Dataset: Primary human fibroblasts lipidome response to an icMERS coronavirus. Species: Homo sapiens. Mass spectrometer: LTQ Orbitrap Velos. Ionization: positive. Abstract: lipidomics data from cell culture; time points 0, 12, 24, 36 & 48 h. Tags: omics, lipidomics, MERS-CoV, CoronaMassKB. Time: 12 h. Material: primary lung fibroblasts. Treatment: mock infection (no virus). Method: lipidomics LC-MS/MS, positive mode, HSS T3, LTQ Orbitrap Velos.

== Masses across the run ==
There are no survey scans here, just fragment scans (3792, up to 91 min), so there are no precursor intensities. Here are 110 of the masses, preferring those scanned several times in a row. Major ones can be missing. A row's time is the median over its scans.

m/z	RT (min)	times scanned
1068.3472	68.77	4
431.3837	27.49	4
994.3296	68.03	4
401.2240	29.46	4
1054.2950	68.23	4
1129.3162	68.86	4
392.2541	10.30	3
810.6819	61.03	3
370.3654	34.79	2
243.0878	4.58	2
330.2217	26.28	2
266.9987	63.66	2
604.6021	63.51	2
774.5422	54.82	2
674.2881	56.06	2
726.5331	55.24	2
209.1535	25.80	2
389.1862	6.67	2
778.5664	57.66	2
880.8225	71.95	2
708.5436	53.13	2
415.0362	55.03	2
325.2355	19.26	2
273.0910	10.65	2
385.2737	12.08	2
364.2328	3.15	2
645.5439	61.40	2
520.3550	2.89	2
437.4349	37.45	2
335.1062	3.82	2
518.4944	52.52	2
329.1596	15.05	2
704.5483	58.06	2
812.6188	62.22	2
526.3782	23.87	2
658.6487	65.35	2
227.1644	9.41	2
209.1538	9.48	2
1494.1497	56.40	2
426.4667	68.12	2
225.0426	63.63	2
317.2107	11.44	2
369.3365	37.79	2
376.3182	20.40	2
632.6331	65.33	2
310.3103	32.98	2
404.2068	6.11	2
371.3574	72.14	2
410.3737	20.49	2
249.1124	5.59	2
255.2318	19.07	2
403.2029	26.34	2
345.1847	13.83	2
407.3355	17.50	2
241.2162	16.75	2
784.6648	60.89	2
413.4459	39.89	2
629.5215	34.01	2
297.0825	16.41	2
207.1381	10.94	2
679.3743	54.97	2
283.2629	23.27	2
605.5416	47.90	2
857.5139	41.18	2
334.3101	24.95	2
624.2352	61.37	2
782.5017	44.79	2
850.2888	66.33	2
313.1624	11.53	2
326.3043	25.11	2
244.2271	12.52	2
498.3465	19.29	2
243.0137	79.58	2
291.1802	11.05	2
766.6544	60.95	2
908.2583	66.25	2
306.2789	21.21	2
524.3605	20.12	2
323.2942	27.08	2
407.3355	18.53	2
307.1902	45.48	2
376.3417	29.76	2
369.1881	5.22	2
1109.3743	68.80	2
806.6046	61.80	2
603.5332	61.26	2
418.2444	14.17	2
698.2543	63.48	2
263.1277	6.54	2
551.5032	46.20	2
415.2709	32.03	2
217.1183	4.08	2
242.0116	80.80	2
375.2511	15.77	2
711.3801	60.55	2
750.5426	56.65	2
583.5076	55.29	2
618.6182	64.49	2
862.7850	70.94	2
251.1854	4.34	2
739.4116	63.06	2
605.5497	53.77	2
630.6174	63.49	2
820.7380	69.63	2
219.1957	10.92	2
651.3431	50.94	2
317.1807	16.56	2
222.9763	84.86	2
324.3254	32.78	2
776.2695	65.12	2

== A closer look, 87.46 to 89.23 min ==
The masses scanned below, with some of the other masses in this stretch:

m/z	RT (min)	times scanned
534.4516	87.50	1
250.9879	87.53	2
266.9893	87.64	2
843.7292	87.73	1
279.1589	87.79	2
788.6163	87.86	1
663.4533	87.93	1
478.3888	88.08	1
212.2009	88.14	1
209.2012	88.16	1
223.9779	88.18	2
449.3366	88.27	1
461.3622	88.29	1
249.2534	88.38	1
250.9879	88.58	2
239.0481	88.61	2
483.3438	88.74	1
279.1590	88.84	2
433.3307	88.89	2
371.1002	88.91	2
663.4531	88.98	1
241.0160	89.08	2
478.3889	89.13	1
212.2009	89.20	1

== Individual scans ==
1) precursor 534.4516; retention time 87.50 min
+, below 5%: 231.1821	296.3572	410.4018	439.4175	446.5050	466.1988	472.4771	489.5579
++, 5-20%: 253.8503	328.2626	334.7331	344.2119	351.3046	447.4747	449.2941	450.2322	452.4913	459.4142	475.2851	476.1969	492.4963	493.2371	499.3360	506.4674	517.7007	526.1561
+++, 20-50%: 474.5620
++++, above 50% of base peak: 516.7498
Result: Tentative composition C33H60NO4+. A better scan would help confirm this. Much of the strong signal is not assigned to this ion.

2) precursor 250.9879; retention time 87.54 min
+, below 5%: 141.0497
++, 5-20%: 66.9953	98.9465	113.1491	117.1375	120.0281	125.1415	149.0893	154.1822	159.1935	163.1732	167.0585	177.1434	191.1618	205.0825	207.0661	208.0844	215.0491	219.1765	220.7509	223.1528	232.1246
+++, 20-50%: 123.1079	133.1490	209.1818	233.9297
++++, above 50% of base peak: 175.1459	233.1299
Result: Likely inorganic or metal-containing ion. A better scan would help confirm this.

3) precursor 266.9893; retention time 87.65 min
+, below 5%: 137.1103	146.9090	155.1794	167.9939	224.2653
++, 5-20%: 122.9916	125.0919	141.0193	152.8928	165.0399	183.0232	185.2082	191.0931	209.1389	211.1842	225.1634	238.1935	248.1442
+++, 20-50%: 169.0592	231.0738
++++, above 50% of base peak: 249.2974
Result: Likely inorganic or metal-containing ion. A better scan would help confirm this.

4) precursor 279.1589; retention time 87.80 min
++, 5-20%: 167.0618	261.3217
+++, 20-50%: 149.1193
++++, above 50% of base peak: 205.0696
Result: Ion formula C16H23O4+; adduct and structure open. A better scan would help confirm this. Much of the strong signal is not assigned to this ion.

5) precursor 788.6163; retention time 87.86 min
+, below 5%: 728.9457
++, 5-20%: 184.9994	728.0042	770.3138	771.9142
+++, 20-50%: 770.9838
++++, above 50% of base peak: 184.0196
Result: Tentative composition C44H87NO8P+.

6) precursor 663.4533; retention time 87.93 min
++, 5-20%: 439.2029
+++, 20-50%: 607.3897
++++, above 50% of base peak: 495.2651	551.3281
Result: [M+H]+ of C42H63O4P, probably Tris(2,4-di-tert-butylphenyl)phosphate, CC(C)(C)c1ccc(OP(=O)(Oc2ccc(C(C)(C)C)cc2C(C)(C)C)Oc2ccc(C(C)(C)C)cc2C(C)(C)C)c(C(C)(C)C)c1. Likely class: Organic phosphoric acids and derivatives.
Chance of each structure for C42H63O4P [M+H]+: Tris(2,4-di-tert-butylphenyl)phosphate, CC(C)(C)c1ccc(OP(=O)(Oc2ccc(C(C)(C)C)cc2C(C)(C)C)Oc2ccc(C(C)(C)C)cc2C(C)(C)C)c(C(C)(C)C)c1 (0.80); tris(3,5-ditert-butylphenyl) phosphate, CC(C)(C)c1cc(OP(=O)(Oc2cc(C(C)(C)C)cc(C(C)(C)C)c2)Oc2cc(C(C)(C)C)cc(C(C)(C)C)c2)cc(C(C)(C)C)c1 (0.04); not listed (0.16)
Peak formulas, by exact mass: 439.2029 = C26H32O4P+; 495.2651 = C30H40O4P+; 551.3281 = C34H48O4P+; 607.3897 = C38H56O4P+ (loss of C4H8)

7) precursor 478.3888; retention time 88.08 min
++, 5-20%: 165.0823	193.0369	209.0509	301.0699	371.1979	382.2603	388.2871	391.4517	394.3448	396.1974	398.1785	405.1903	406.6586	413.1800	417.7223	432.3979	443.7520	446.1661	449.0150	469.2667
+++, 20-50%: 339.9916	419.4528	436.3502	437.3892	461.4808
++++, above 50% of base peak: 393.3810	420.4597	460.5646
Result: Tentative composition C29H52NO4+. Much of the strong signal is not assigned to this ion.

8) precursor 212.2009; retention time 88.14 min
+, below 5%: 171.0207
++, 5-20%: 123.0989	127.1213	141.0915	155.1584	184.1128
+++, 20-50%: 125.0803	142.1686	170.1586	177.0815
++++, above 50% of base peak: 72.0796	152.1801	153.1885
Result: Tentative composition C13H26NO+. A better scan would help confirm this. Much of the strong signal is not assigned to this ion.

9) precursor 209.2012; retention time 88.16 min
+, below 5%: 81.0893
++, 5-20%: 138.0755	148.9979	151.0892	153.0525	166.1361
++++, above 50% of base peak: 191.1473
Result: Ion formula C13H25N2+; adduct and structure open. A better scan would help confirm this. Much of the strong signal is not assigned to this ion.

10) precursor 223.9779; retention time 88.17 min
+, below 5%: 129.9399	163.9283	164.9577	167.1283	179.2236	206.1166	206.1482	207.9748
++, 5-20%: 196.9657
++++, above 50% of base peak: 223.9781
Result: Likely inorganic or metal-containing ion.

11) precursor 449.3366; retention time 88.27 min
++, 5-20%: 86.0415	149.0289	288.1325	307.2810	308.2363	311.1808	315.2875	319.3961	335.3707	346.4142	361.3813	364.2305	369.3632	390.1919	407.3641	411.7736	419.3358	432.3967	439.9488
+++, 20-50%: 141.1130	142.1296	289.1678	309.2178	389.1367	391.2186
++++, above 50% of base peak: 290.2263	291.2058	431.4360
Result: Tentative composition C26H45N2O4+. Much of the strong signal is not assigned to this ion.

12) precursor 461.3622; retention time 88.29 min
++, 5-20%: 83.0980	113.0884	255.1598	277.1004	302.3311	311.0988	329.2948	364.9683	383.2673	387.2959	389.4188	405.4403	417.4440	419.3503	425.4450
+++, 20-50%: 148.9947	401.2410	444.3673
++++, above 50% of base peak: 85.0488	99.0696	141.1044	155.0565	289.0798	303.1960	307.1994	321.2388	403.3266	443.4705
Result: Tentative composition C29H49O4+. Much of the strong signal is not assigned to this ion.

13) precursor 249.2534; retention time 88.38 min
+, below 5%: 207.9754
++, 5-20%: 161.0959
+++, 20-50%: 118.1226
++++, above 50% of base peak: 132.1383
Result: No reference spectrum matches. No formula scored well. By mass alone: 132.1383 C7H18NO+, 118.1226 C6H16NO+.

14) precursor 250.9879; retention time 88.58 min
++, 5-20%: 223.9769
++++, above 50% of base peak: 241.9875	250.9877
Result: Likely inorganic or metal-containing ion.

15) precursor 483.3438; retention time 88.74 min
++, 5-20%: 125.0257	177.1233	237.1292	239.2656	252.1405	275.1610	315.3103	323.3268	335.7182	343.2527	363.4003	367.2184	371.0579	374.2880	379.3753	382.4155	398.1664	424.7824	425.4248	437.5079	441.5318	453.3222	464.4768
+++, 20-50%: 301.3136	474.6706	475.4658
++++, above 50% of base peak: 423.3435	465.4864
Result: Tentative composition C29H48NaO4+. This ion alone may not settle the call. Much of the strong signal is not assigned to this ion.

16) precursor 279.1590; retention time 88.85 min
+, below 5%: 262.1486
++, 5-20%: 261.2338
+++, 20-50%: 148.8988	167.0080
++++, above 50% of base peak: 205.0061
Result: Ion formula C16H23O4+; adduct and structure open. A better scan would help confirm this. Much of the strong signal is not assigned to this ion.

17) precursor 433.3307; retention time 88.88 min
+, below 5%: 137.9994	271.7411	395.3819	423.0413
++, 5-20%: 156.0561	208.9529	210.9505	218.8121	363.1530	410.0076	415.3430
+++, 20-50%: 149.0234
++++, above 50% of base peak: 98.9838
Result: Tentative composition C27H45O4+. A better scan would help confirm this. Much of the strong signal is not assigned to this ion.

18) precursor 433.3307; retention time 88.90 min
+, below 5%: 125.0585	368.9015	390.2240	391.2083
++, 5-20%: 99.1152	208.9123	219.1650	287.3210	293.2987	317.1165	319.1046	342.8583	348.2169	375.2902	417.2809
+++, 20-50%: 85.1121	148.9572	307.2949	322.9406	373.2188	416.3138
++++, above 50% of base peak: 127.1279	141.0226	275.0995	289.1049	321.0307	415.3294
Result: Tentative composition C27H45O4+. A better scan would help confirm this. Much of the strong signal is not assigned to this ion.

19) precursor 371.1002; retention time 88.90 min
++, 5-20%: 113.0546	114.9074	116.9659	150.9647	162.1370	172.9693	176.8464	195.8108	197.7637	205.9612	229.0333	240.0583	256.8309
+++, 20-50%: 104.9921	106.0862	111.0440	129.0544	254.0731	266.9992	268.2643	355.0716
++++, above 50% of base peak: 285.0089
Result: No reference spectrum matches. No formula scored well. By mass alone: 129.0544 C6H9O3+, 111.0440 C6H7O2+, 106.0862 C4H12NO2+.

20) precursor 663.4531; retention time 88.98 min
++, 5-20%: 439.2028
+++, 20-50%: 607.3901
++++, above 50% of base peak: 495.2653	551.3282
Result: [M+H]+ of C42H63O4P, probably Tris(2,4-di-tert-butylphenyl)phosphate, CC(C)(C)c1ccc(OP(=O)(Oc2ccc(C(C)(C)C)cc2C(C)(C)C)Oc2ccc(C(C)(C)C)cc2C(C)(C)C)c(C(C)(C)C)c1. Likely class: Organic phosphoric acids and derivatives.
Chance of each structure for C42H63O4P [M+H]+: Tris(2,4-di-tert-butylphenyl)phosphate, CC(C)(C)c1ccc(OP(=O)(Oc2ccc(C(C)(C)C)cc2C(C)(C)C)Oc2ccc(C(C)(C)C)cc2C(C)(C)C)c(C(C)(C)C)c1 (0.80); tris(3,5-ditert-butylphenyl) phosphate, CC(C)(C)c1cc(OP(=O)(Oc2cc(C(C)(C)C)cc(C(C)(C)C)c2)Oc2cc(C(C)(C)C)cc(C(C)(C)C)c2)cc(C(C)(C)C)c1 (0.04); not listed (0.16)
Peak formulas, by exact mass: 439.2028 = C26H32O4P+; 495.2653 = C30H40O4P+; 551.3282 = C34H48O4P+; 607.3901 = C38H56O4P+ (loss of C4H8)

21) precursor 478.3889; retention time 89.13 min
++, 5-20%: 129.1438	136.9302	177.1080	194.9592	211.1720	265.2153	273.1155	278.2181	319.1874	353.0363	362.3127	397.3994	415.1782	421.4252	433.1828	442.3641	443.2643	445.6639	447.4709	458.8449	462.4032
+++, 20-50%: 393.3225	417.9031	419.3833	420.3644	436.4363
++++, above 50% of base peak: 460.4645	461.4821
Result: Tentative composition C29H52NO4+. Much of the strong signal is not assigned to this ion.

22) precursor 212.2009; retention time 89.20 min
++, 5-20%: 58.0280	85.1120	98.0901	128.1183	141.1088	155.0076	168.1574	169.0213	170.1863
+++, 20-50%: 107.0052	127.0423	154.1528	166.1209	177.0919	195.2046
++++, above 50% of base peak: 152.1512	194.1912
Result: Tentative composition C13H26NO+. A better scan would help confirm this. Much of the strong signal is not assigned to this ion.

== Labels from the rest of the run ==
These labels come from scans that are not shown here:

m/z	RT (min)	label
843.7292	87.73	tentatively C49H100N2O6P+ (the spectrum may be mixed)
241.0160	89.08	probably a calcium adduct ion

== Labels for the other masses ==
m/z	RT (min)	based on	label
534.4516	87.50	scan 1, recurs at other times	tentatively C33H60NO4+ (the spectrum may be mixed) (perhaps background, or a peak's tail)
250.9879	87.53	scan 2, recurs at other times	probably an inorganic or metal-containing ion (perhaps background, or a peak's tail)
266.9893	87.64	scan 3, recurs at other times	probably an inorganic or metal-containing ion (perhaps background, or a peak's tail)
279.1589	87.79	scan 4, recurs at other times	probably C16H23O4+ (the spectrum may be mixed) (perhaps background, or a peak's tail)
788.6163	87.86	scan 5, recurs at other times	tentatively C44H87NO8P+ (perhaps background, or a peak's tail)
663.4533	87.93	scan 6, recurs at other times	likely Tris(2,4-di-tert-butylphenyl)phosphate, C42H63O4P [M+H]+, usually a lab contaminant (perhaps background, or a peak's tail)
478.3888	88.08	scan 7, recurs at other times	tentatively C29H52NO4+ (the spectrum may be mixed) (perhaps background, or a peak's tail)
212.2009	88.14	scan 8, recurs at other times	tentatively C13H26NO+ (the spectrum may be mixed) (perhaps background, or a peak's tail)
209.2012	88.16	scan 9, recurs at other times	probably C13H25N2+ (the spectrum may be mixed) (perhaps background, or a peak's tail)
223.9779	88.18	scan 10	probably an inorganic or metal-containing ion
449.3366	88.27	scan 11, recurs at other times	tentatively C26H45N2O4+ (the spectrum may be mixed) (perhaps background, or a peak's tail)
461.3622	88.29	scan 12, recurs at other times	tentatively C29H49O4+ (the spectrum may be mixed) (perhaps background, or a peak's tail)
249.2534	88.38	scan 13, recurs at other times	unassigned (perhaps background, or a peak's tail)
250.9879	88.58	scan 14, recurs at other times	probably an inorganic or metal-containing ion (perhaps background, or a peak's tail)
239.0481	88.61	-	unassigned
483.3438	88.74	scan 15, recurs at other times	tentatively C29H48NaO4+ (the spectrum may be mixed) (perhaps background, or a peak's tail)
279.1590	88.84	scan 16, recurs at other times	probably C16H23O4+ (the spectrum may be mixed) (perhaps background, or a peak's tail)
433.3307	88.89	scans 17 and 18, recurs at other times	tentatively C27H45O4+ (the spectrum may be mixed) (perhaps background, or a peak's tail)
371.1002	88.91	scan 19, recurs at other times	unassigned (perhaps background, or a peak's tail)
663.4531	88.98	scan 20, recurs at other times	likely Tris(2,4-di-tert-butylphenyl)phosphate, C42H63O4P [M+H]+, usually a lab contaminant (perhaps background, or a peak's tail)
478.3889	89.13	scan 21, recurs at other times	tentatively C29H52NO4+ (the spectrum may be mixed) (perhaps background, or a peak's tail)
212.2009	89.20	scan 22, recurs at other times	tentatively C13H26NO+ (the spectrum may be mixed) (perhaps background, or a peak's tail)